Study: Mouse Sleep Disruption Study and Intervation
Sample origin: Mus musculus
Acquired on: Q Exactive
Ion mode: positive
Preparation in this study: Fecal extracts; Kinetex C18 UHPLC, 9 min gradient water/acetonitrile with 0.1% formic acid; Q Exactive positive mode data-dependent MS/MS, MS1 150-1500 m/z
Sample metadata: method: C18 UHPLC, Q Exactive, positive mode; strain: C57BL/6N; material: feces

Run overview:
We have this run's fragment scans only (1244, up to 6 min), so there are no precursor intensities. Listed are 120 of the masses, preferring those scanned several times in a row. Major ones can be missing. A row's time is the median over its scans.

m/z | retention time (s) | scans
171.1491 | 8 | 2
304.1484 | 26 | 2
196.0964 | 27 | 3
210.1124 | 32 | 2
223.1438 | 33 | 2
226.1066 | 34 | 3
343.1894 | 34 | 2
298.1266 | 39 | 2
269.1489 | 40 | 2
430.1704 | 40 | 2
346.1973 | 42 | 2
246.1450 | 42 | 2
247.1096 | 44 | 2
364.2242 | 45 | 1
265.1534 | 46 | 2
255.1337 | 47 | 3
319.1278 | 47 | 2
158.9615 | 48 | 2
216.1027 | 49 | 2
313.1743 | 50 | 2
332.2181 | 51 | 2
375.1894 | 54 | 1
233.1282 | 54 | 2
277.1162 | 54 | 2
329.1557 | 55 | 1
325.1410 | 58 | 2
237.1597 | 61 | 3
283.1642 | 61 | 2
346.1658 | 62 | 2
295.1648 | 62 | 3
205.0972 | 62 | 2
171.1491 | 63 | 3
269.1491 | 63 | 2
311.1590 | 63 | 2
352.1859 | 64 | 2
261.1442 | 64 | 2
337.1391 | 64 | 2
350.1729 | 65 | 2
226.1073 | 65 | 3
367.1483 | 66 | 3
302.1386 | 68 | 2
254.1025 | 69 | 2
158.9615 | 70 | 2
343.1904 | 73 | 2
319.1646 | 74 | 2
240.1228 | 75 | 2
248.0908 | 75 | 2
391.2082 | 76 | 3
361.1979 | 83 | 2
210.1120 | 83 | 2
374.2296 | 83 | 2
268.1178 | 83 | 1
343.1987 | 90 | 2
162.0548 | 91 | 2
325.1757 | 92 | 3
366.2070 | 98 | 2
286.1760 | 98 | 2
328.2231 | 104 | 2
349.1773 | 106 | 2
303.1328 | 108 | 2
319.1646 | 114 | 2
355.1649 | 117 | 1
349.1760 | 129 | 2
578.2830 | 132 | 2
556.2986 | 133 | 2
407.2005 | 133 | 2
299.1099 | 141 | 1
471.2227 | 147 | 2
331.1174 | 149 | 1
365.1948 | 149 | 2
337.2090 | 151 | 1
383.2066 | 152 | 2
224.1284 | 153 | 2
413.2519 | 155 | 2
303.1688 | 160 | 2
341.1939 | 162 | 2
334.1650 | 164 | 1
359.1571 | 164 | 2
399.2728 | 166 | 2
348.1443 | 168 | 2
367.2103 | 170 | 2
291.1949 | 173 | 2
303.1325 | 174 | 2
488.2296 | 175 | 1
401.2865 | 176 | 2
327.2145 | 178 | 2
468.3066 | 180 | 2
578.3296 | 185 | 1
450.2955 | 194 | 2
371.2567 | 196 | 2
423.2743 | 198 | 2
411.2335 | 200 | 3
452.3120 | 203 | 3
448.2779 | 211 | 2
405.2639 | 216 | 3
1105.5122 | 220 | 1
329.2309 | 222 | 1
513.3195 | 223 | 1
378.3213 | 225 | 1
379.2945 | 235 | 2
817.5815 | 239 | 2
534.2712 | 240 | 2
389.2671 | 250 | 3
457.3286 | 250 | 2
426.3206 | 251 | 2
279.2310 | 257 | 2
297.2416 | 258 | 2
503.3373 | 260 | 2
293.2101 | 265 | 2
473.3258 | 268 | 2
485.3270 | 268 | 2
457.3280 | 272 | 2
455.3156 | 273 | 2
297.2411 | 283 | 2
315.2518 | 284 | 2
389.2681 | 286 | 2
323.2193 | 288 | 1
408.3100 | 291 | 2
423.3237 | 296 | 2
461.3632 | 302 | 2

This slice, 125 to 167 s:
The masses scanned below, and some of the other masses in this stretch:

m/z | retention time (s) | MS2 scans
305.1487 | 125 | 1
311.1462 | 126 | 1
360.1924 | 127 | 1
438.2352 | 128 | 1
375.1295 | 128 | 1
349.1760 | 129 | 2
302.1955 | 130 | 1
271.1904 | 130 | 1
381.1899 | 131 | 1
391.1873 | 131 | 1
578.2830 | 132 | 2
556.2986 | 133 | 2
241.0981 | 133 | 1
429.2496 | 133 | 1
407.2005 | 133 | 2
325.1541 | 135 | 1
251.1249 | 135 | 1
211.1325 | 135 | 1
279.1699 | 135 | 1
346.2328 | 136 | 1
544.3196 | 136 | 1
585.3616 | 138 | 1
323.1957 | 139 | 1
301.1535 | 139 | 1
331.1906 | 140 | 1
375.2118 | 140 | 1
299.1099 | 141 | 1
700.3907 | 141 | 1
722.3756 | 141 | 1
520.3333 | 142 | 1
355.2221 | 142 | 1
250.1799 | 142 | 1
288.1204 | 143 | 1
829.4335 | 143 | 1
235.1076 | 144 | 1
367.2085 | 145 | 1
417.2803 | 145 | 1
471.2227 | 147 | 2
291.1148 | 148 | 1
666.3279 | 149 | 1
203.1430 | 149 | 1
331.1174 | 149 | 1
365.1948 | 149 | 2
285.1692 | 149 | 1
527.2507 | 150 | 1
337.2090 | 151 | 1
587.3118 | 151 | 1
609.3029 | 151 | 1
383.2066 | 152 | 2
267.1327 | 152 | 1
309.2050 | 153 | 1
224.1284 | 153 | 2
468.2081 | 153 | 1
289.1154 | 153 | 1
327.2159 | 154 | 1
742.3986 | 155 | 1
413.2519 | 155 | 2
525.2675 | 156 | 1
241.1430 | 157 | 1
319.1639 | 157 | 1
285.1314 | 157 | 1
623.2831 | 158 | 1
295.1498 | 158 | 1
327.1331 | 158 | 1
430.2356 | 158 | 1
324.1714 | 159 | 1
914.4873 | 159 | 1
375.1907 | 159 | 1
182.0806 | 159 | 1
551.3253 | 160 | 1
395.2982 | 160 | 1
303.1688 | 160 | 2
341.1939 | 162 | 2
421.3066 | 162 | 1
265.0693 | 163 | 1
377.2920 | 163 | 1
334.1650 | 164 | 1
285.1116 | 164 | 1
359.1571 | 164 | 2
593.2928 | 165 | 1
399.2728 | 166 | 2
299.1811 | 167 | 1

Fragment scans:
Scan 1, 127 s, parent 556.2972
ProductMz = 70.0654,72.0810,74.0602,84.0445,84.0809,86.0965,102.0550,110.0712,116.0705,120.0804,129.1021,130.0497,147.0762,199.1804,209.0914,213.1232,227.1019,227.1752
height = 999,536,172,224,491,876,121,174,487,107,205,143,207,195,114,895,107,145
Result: C25H42N5O9+; most likely C25H41N5O9 as [M+H]+. No structure assigned. Class: Polypeptides.
Annotated peaks: 70.0654 C4H8N+; 72.0810 C4H10N+; 74.0602 C3H8NO+; 84.0445 C4H6NO+; 84.0809 C5H10N+; 86.0965 C5H12N+; 102.0550 C4H8NO2+; 110.0712 C5H8N3+; 116.0705 C5H10NO2+; 120.0804 C8H10N+; 129.1021 C6H13N2O+; 130.0497 C5H8NO3+; 147.0762 C5H11N2O3+; 199.1804 C11H23N2O+; 209.0914 C10H13N2O3+; 213.1232 C10H17N2O3+; 227.1019 C10H15N2O4+; 227.1752 C12H23N2O2+
Chance of each structure for C25H41N5O9 [M+H]+: CC(=O)NC(C(=O)NC(C(=O)NC(C(=O)N1CCCC1C(=O)N1CCCC1C(=O)O)C(C)C)C(C)O)C(C)O (in silico) 0.20; other 0.80

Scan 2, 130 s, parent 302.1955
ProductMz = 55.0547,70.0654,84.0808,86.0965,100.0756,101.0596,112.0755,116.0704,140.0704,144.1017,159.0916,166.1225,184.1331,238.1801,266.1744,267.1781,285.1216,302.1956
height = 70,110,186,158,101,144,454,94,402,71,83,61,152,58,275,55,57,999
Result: C15H28NO5+; most likely C15H27NO5 as [M+H]+. No structure assigned.
Annotated peaks: 55.0547 C4H7+; 70.0654 C4H8N+; 84.0808 C5H10N+; 86.0965 C5H12N+; 100.0756 C5H10NO+; 101.0596 C5H9O2+; 112.0755 C6H10NO+; 116.0704 C5H10NO2+; 140.0704 C7H10NO2+; 144.1017 C7H14NO2+; 166.1225 C10H16NO+; 184.1331 C10H18NO2+; 238.1801 C14H24NO2+ loss of CH2O2 + H2O; 266.1744 C15H24NO3+ loss of 2 H2O; 302.1956 C15H28NO5+ precursor

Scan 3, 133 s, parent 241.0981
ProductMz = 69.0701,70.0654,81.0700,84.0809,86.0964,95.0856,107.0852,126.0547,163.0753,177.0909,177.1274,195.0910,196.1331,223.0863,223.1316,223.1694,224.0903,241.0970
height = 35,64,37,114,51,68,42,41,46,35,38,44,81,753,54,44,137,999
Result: C14H13N2O2+; most likely C14H12N2O2 as [M+H]+. No structure assigned.
Annotated peaks: 70.0654 C4H8N+; 81.0700 C6H9+; 126.0547 C6H8NO2+; 163.0753 C10H11O2+ loss of C4H2N2; 195.0910 C13H11N2+ loss of CH2O2; 223.0863 C14H11N2O+ loss of H2O; 241.0970 C14H13N2O2+ precursor

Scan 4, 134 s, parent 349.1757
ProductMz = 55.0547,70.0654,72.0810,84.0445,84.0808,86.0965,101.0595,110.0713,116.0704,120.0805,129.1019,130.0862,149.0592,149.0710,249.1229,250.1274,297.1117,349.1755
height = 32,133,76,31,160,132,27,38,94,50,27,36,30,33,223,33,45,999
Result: The ion is C18H25N2O5+. Class: Carboxylic acids and derivatives.
Annotated peaks: 55.0547 C4H7+; 70.0654 C4H8N+; 72.0810 C4H10N+; 84.0445 C4H6NO+; 84.0808 C5H10N+; 86.0965 C5H12N+; 101.0595 C5H9O2+; 116.0704 C5H10NO2+; 120.0805 C8H10N+; 129.1019 C6H13N2O+; 149.0592 C9H9O2+; 149.0710 C8H9N2O+; 249.1229 C13H17N2O3+; 349.1755 C18H25N2O5+ precursor

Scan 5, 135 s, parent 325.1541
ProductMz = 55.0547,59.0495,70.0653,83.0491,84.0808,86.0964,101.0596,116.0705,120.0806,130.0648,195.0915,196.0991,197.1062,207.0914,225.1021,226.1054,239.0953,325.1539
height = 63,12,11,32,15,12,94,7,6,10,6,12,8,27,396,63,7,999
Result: Formula only (level 4): C19H20N2O3, [M+H]+.
Annotated peaks: 55.0547 C4H7+; 83.0491 C5H7O+; 101.0596 C5H9O2+; 207.0914 C14H11N2+; 225.1021 C14H13N2O+; 325.1539 C19H21N2O3+ precursor

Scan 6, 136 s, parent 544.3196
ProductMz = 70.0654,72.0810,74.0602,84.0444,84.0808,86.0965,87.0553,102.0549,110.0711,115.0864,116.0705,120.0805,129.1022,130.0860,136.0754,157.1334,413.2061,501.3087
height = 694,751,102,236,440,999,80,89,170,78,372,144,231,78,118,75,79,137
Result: Fragments with one fitting formula: 120.0805 C8H10N+, 116.0705 C5H10NO2+, 115.0864 C5H11N2O+, 102.0549 C4H8NO2+, 87.0553 C3H7N2O+, 86.0965 C5H12N+, 84.0808 C5H10N+, 84.0444 C4H6NO+, 74.0602 C3H8NO+, 72.0810 C4H10N+, 70.0654 C4H8N+. Formula: undetermined. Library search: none.

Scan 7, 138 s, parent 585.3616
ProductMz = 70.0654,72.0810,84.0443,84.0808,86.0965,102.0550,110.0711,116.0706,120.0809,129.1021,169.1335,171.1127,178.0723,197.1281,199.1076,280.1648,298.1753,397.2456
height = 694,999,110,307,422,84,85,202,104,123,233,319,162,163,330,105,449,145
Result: C27H49N6O8+; most likely C27H48N6O8 as [M+H]+. No structure assigned. Class: Polypeptides.
Annotated peaks: 70.0654 C4H8N+; 72.0810 C4H10N+; 84.0443 C4H6NO+; 84.0808 C5H10N+; 86.0965 C5H12N+; 102.0550 C4H8NO2+; 110.0711 C5H8N3+; 116.0706 C5H10NO2+; 120.0809 C8H10N+; 129.1021 C6H13N2O+; 169.1335 C9H17N2O+; 171.1127 C8H15N2O2+; 178.0723 C7H8N5O+; 197.1281 C10H17N2O2+; 199.1076 C9H15N2O3+; 280.1648 C14H22N3O3+; 298.1753 C14H24N3O4+
Chance of each structure for C27H48N6O8 [M+H]+: CC(NC(=O)C(NC(=O)C(NC(=O)C1CCCN1C(=O)C(N)C(C)O)C(C)C)C(C)C)C(=O)NC(C(=O)O)C(C)C (in silico) 0.16; other 0.84

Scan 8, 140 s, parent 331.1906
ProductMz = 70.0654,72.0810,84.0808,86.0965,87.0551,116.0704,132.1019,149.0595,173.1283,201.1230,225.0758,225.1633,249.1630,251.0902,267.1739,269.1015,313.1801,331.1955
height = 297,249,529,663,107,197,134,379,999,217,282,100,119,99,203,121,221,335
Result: Precursor loses H2O to 313.1801, CH2O2 + H2O to 267.1739. Fragments with one fitting formula: 116.0704 C5H10NO2+, 87.0551 C3H7N2O+, 86.0965 C5H12N+, 84.0808 C5H10N+, 72.0810 C4H10N+, 70.0654 C4H8N+. Formula: undetermined. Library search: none.

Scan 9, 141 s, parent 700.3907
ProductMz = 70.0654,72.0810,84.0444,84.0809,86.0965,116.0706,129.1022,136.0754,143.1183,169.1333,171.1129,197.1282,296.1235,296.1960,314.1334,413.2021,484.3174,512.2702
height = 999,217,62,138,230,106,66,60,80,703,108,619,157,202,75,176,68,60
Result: C31H54N7O11+; most likely C31H53N7O11 as [M+H]+. No structure assigned. Class: Polypeptides.
Annotated peaks: 70.0654 C4H8N+; 72.0810 C4H10N+; 84.0444 C4H6NO+; 84.0809 C5H10N+; 86.0965 C5H12N+; 116.0706 C5H10NO2+; 129.1022 C6H13N2O+; 136.0754 C8H10NO+; 143.1183 C7H15N2O+; 169.1333 C9H17N2O+; 171.1129 C8H15N2O2+; 197.1282 C10H17N2O2+; 296.1960 C15H26N3O3+; 314.1334 C13H20N3O6+; 484.3174 C28H42N3O4+

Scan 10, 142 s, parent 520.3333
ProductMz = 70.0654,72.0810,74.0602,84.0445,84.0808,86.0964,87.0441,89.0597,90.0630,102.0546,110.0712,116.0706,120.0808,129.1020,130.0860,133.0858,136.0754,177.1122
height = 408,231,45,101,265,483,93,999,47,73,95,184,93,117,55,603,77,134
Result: Ion formula probably C22H50NO12+. Class: Organooxygen compounds.
Annotated peaks: 87.0441 C4H7O2+; 89.0597 C4H9O2+; 133.0858 C6H13O3+; 177.1122 C8H17O4+

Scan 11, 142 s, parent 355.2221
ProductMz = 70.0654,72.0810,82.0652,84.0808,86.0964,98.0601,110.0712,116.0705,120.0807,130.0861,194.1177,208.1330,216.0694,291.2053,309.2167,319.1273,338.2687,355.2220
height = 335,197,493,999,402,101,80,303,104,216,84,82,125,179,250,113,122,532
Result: C18H31N2O5+; most likely C18H30N2O5 as [M+H]+. No structure assigned.
Annotated peaks: 70.0654 C4H8N+; 72.0810 C4H10N+; 82.0652 C5H8N+; 84.0808 C5H10N+; 86.0964 C5H12N+; 98.0601 C5H8NO+; 116.0705 C5H10NO2+; 120.0807 C8H10N+; 194.1177 C11H16NO2+; 208.1330 C12H18NO2+; 291.2053 C17H27N2O2+ loss of CH2O2 + H2O; 309.2167 C17H29N2O3+ loss of CH2O2; 355.2220 C18H31N2O5+ precursor

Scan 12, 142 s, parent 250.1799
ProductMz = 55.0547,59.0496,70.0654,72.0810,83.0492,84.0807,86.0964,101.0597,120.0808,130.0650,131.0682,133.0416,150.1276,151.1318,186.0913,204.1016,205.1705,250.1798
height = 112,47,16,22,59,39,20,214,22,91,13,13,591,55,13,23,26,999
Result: The ion is C15H24NO2+.
Annotated peaks: 55.0547 C4H7+; 59.0496 C3H7O+; 83.0492 C5H7O+; 84.0807 C5H10N+; 101.0597 C5H9O2+; 130.0650 C9H8N+; 150.1276 C10H16N+; 250.1798 C15H24NO2+ precursor

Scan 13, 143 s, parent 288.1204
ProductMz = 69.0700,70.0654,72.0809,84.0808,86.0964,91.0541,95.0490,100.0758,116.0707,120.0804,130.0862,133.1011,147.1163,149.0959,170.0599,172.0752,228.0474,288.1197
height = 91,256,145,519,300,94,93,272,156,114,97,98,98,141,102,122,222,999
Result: Ion formula probably C14H19NNaO4+.
Annotated peaks: 69.0700 C5H9+; 70.0654 C4H8N+; 72.0809 C4H10N+; 84.0808 C5H10N+; 86.0964 C5H12N+; 91.0541 C7H7+; 95.0490 C6H7O+; 100.0758 C5H10NO+; 116.0707 C5H10NO2+; 120.0804 C8H10N+; 133.1011 C10H13+; 147.1163 C11H15+; 149.0959 C10H13O+; 170.0599 C11H8NO+; 172.0752 C11H10NO+; 288.1197 C14H19NNaO4+ precursor

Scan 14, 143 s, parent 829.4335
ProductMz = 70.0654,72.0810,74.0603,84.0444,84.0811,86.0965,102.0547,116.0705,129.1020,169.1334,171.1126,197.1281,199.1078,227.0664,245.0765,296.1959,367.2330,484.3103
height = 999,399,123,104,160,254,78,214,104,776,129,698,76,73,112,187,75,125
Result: Fragments with one fitting formula: 116.0705 C5H10NO2+, 102.0547 C4H8NO2+, 86.0965 C5H12N+, 84.0811 C5H10N+, 84.0444 C4H6NO+, 74.0603 C3H8NO+, 72.0810 C4H10N+, 70.0654 C4H8N+. Formula: undetermined. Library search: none.

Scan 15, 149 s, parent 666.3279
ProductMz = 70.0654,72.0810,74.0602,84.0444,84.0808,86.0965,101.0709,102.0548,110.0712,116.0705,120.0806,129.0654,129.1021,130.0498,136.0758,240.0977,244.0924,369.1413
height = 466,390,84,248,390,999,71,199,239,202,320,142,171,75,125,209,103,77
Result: Fragments with one fitting formula: 130.0498 C5H8NO3+, 129.0654 C5H9N2O2+, 120.0806 C8H10N+, 116.0705 C5H10NO2+, 102.0548 C4H8NO2+, 101.0709 C4H9N2O+, 86.0965 C5H12N+, 84.0808 C5H10N+, 84.0444 C4H6NO+, 74.0602 C3H8NO+, 72.0810 C4H10N+, 70.0654 C4H8N+. Formula: undetermined. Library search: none.

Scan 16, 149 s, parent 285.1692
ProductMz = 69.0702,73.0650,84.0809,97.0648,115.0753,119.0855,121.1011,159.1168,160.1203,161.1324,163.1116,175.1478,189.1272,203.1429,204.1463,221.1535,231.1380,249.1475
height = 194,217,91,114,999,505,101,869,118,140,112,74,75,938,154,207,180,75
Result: The ion is C15H25O5+.
Annotated peaks: 69.0702 C5H9+; 73.0650 C4H9O+; 97.0648 C6H9O+; 115.0753 C6H11O2+; 119.0855 C9H11+; 121.1011 C9H13+; 159.1168 C12H15+; 161.1324 C12H17+; 163.1116 C11H15O+; 175.1478 C13H19+; 189.1272 C13H17O+; 203.1429 C14H19O+; 221.1535 C14H21O2+ loss of CH2O2 + H2O; 231.1380 C15H19O2+ loss of 3 H2O; 249.1475 C15H21O3+ loss of 2 H2O

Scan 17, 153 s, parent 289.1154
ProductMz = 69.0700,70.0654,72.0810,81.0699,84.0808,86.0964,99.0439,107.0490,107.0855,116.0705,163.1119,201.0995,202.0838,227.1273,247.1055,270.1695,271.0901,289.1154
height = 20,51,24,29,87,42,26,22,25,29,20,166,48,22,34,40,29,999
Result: C13H18N2NaO4+; most likely C13H18N2O4 as [M+Na]+. No structure assigned.
Annotated peaks: 69.0700 C5H9+; 70.0654 C4H8N+; 72.0810 C4H10N+; 81.0699 C6H9+; 84.0808 C5H10N+; 86.0964 C5H12N+; 99.0439 C5H7O2+; 107.0490 C7H7O+; 107.0855 C8H11+; 116.0705 C5H10NO2+; 163.1119 C11H15O+; 201.0995 C10H14N2NaO+ loss of C3H4O3; 202.0838 C10H13NNaO2+ loss of C3H5NO2; 247.1055 C11H16N2NaO3+ loss of C2H2O; 289.1154 C13H18N2NaO4+ precursor

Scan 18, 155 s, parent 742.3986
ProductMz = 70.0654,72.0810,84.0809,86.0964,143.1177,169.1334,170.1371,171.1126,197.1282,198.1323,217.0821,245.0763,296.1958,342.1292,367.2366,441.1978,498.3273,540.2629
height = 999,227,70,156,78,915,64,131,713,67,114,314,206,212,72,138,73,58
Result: C33H56N7O12+; most likely C33H55N7O12 as [M+H]+. No structure assigned.
Annotated peaks: 70.0654 C4H8N+; 72.0810 C4H10N+; 84.0809 C5H10N+; 86.0964 C5H12N+; 143.1177 C7H15N2O+; 169.1334 C9H17N2O+; 171.1126 C8H15N2O2+; 197.1282 C10H17N2O2+; 296.1958 C15H26N3O3+; 367.2366 C23H31N2O2+

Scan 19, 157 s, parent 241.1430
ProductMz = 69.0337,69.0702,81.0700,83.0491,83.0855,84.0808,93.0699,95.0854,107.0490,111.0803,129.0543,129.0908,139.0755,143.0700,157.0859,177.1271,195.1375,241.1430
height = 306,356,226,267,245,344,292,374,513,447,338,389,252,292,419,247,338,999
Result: Precursor loses CH2O2 to 195.1375, CH2O2 + H2O to 177.1271, C6H10O4 to 95.0854. Fragments with one fitting formula: 95.0854 C7H11+, 93.0699 C7H9+, 84.0808 C5H10N+, 83.0855 C6H11+, 81.0700 C6H9+, 69.0702 C5H9+. Formula: undetermined. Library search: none.

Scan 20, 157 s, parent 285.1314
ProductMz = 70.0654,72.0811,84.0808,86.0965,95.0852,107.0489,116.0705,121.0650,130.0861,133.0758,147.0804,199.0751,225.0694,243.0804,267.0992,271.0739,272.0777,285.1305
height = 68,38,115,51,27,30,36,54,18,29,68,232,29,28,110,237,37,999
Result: Fragments with one fitting formula: 133.0758 C8H9N2+, 121.0650 C8H9O+, 116.0705 C5H10NO2+, 95.0852 C7H11+, 86.0965 C5H12N+, 84.0808 C5H10N+, 72.0811 C4H10N+, 70.0654 C4H8N+. Formula: undetermined. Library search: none.

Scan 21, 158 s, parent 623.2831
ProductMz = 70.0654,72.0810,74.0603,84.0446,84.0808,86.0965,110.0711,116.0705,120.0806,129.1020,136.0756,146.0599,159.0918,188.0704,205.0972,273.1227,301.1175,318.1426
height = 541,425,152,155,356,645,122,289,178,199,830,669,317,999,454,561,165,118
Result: Ion formula probably C31H39N6O8+.
Annotated peaks: 70.0654 C4H8N+; 72.0810 C4H10N+; 74.0603 C3H8NO+; 84.0446 C4H6NO+; 84.0808 C5H10N+; 86.0965 C5H12N+; 110.0711 C5H8N3+; 116.0705 C5H10NO2+; 120.0806 C8H10N+; 129.1020 C6H13N2O+; 136.0756 C8H10NO+; 146.0599 C9H8NO+; 159.0918 C10H11N2+; 188.0704 C11H10NO2+; 205.0972 C11H13N2O2+; 273.1227 C15H17N2O3+

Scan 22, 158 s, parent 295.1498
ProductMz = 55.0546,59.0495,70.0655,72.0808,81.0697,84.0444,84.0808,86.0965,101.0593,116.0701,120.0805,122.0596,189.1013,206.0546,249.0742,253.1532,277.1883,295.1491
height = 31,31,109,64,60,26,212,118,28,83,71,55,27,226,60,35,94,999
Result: Fragments with one fitting formula: 116.0701 C5H10NO2+, 86.0965 C5H12N+, 84.0808 C5H10N+, 84.0444 C4H6NO+, 81.0697 C6H9+, 72.0808 C4H10N+, 70.0655 C4H8N+, 59.0495 C3H7O+, 55.0546 C4H7+. Formula: undetermined. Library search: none.

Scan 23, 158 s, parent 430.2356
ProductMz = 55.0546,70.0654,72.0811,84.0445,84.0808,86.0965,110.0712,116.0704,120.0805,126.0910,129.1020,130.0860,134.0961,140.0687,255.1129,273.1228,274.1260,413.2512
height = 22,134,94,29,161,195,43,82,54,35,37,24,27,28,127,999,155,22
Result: Ion formula probably C23H32N3O5+. A better scan would help confirm this.
Annotated peaks: 70.0654 C4H8N+; 72.0811 C4H10N+; 84.0808 C5H10N+; 86.0965 C5H12N+; 110.0712 C5H8N3+; 116.0704 C5H10NO2+; 120.0805 C8H10N+; 255.1129 C15H15N2O2+; 273.1228 C15H17N2O3+

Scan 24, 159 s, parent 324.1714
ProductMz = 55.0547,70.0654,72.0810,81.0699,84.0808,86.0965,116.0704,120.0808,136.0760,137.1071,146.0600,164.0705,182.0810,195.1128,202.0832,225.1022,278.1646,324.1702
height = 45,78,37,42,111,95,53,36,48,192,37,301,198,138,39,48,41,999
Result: Fragments with one fitting formula: 137.1071 C8H13N2+, 136.0760 C8H10NO+, 120.0808 C8H10N+, 116.0704 C5H10NO2+, 86.0965 C5H12N+, 84.0808 C5H10N+, 81.0699 C6H9+, 72.0810 C4H10N+, 70.0654 C4H8N+, 55.0547 C4H7+. Formula: undetermined. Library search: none.

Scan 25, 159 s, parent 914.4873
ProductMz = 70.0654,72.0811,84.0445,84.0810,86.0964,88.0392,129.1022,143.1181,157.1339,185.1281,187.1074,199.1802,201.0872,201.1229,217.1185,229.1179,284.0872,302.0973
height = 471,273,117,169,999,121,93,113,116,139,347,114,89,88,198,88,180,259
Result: Ion formula probably C40H68N9O15+. A better scan would help confirm this.
Annotated peaks: 70.0654 C4H8N+; 72.0811 C4H10N+; 84.0445 C4H6NO+; 84.0810 C5H10N+; 86.0964 C5H12N+; 88.0392 C3H6NO2+; 129.1022 C6H13N2O+; 143.1181 C7H15N2O+; 157.1339 C8H17N2O+; 185.1281 C9H17N2O2+; 187.1074 C8H15N2O3+; 199.1802 C11H23N2O+; 201.1229 C9H17N2O3+

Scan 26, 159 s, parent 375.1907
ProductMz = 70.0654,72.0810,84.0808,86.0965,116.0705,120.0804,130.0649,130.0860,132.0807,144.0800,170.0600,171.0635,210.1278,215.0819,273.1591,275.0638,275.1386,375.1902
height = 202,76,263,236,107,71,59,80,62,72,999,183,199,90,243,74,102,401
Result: Fragments with one fitting formula: 144.0800 C10H10N+, 132.0807 C9H10N+, 130.0649 C9H8N+, 120.0804 C8H10N+, 116.0705 C5H10NO2+, 86.0965 C5H12N+, 84.0808 C5H10N+, 72.0810 C4H10N+, 70.0654 C4H8N+. Formula: undetermined. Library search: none.

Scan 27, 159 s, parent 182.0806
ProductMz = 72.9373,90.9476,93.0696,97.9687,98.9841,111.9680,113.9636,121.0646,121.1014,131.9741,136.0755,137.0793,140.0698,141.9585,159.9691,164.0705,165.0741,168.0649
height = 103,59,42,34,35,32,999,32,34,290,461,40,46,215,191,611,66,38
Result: Ion formula probably C9H12NO3+. Much of the strong signal is not assigned to this ion.

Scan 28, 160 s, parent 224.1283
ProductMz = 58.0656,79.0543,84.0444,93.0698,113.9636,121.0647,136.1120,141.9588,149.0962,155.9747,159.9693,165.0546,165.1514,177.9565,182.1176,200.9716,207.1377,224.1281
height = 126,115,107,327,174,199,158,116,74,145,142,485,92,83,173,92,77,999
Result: Ion formula probably C12H18NO3+.
Annotated peaks: 58.0656 C3H8N+; 79.0543 C6H7+; 84.0444 C4H6NO+; 93.0698 C7H9+; 121.0647 C8H9O+; 136.1120 C9H14N+ loss of C3H4O3; 149.0962 C10H13O+ loss of C2H5NO2; 165.0546 C9H9O3+ loss of C3H9N; 182.1176 C10H16NO2+ loss of C2H2O; 224.1281 C12H18NO3+ precursor

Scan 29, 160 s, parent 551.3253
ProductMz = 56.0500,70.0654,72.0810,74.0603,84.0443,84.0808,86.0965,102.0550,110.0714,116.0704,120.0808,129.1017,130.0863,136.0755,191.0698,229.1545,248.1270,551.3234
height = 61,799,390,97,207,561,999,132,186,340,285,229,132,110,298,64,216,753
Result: Ion formula probably C31H43N4O5+. A better scan would help confirm this.
Annotated peaks: 56.0500 C3H6N+; 70.0654 C4H8N+; 72.0810 C4H10N+; 74.0603 C3H8NO+; 84.0443 C4H6NO+; 84.0808 C5H10N+; 86.0965 C5H12N+; 102.0550 C4H8NO2+; 110.0714 C5H8N3+; 116.0704 C5H10NO2+; 120.0808 C8H10N+; 129.1017 C6H13N2O+; 136.0755 C8H10NO+; 191.0698 C11H11O3+; 229.1545 C11H21N2O3+; 248.1270 C14H18NO3+; 551.3234 C31H43N4O5+ precursor

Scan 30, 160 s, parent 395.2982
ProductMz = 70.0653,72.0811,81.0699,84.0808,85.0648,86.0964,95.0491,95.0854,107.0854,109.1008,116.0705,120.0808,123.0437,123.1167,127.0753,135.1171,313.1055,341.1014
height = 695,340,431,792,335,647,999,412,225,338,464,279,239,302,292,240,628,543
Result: Fragments with one fitting formula: 135.1171 C10H15+, 123.1167 C9H15+, 120.0808 C8H10N+, 116.0705 C5H10NO2+, 109.1008 C8H13+, 107.0854 C8H11+, 95.0854 C7H11+, 86.0964 C5H12N+, 84.0808 C5H10N+, 81.0699 C6H9+, 72.0811 C4H10N+, 70.0653 C4H8N+. Formula: undetermined. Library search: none.

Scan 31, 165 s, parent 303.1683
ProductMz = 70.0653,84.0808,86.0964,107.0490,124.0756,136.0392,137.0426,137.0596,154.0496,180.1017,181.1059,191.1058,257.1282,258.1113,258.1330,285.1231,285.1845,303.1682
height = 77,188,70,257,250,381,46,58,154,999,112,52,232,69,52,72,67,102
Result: Ion formula probably C17H23N2O3+. A better scan would help confirm this.
Annotated peaks: 70.0653 C4H8N+; 84.0808 C5H10N+; 86.0964 C5H12N+; 107.0490 C7H7O+; 124.0756 C7H10NO+; 136.0392 C7H6NO2+; 137.0596 C8H9O2+; 154.0496 C7H8NO3+; 180.1017 C10H14NO2+; 191.1058 C12H15O2+; 257.1282 C15H17N2O2+ loss of C2H6O; 258.1113 C15H16NO3+ loss of C2H7N; 303.1682 C17H23N2O3+ precursor

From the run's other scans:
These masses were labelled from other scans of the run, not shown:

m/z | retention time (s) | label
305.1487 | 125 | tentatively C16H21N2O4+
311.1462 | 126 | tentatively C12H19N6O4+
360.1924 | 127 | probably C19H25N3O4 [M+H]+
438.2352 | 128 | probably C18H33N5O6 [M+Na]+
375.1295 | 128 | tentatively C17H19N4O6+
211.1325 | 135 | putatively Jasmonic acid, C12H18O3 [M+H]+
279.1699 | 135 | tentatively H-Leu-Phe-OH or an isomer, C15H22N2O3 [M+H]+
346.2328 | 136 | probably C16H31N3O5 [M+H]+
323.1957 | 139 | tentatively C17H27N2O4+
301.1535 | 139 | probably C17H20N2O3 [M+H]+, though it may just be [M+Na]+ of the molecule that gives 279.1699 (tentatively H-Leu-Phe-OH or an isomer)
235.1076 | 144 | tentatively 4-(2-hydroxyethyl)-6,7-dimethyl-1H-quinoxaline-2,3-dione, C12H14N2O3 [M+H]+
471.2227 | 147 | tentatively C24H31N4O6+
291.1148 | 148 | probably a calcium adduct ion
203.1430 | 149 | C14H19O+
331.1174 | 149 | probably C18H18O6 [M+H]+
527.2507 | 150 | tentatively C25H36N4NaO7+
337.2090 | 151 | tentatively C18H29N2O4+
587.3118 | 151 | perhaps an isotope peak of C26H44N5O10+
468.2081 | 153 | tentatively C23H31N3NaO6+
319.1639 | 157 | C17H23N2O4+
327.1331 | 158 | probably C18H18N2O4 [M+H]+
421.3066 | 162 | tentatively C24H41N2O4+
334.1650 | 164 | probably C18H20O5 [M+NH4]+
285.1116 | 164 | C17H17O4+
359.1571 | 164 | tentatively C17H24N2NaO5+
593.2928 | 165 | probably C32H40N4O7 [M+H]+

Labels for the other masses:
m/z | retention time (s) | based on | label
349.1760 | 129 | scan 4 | C18H25N2O5+
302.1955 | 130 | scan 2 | probably C15H27NO5 [M+H]+
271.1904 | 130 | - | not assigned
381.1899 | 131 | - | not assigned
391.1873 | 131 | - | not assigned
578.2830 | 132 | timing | probably [M+Na]+ of the molecule that gives 556.2986 (C25H41N5O9)
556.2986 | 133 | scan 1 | probably C25H41N5O9 [M+H]+
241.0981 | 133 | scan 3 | probably C14H12N2O2 [M+H]+
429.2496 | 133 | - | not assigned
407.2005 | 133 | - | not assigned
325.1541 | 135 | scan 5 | probably C19H20N2O3 [M+H]+
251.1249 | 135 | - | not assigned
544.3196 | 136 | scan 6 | not assigned
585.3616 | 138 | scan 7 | probably C27H48N6O8 [M+H]+
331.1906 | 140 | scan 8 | not assigned
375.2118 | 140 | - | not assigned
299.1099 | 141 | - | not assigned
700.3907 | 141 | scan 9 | probably C31H53N7O11 [M+H]+
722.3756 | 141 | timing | probably [M+Na]+ of the molecule that gives 700.3907 (C31H53N7O11)
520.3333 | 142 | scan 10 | tentatively C22H50NO12+
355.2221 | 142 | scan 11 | probably C18H30N2O5 [M+H]+
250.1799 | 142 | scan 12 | C15H24NO2+
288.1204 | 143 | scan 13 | tentatively C14H19NNaO4+
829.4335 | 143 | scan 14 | not assigned
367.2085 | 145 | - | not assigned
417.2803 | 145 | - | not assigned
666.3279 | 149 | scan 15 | not assigned
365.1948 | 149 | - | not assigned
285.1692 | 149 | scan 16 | C15H25O5+
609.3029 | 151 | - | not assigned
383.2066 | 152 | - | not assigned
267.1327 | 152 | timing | probably [M+H]+ of the molecule that gives 289.1154 (C13H18N2O4)
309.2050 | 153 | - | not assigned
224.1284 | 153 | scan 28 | tentatively C12H18NO3+
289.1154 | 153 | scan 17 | probably C13H18N2O4 [M+Na]+
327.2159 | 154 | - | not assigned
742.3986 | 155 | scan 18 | probably C33H55N7O12 [M+H]+
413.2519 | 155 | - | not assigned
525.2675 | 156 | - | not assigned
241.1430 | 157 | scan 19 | not assigned
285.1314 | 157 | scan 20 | not assigned
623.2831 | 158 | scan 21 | tentatively C31H39N6O8+
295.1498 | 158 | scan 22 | not assigned
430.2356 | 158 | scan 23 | tentatively C23H32N3O5+
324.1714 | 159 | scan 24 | not assigned
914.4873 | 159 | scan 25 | tentatively C40H68N9O15+
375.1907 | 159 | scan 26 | not assigned
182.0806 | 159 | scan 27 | tentatively C9H12NO3+ (the spectrum may be mixed)
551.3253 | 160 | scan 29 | tentatively C31H43N4O5+
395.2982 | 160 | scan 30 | not assigned
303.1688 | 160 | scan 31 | tentatively C17H23N2O3+
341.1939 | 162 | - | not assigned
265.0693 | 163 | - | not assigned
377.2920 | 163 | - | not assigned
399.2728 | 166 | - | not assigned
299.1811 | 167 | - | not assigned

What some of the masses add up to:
- At 133 s, 2 masses probably come from one molecule, C25H41N5O9: 556.2986 [M+H]+ and 578.2830 [M+Na]+.
- At 141 s, 2 masses probably come from one molecule, C31H53N7O11: 700.3907 [M+H]+ and 722.3756 [M+Na]+.
- At 153 s, 2 masses probably come from one molecule, C13H18N2O4: 289.1154 [M+Na]+ and 267.1327 [M+H]+.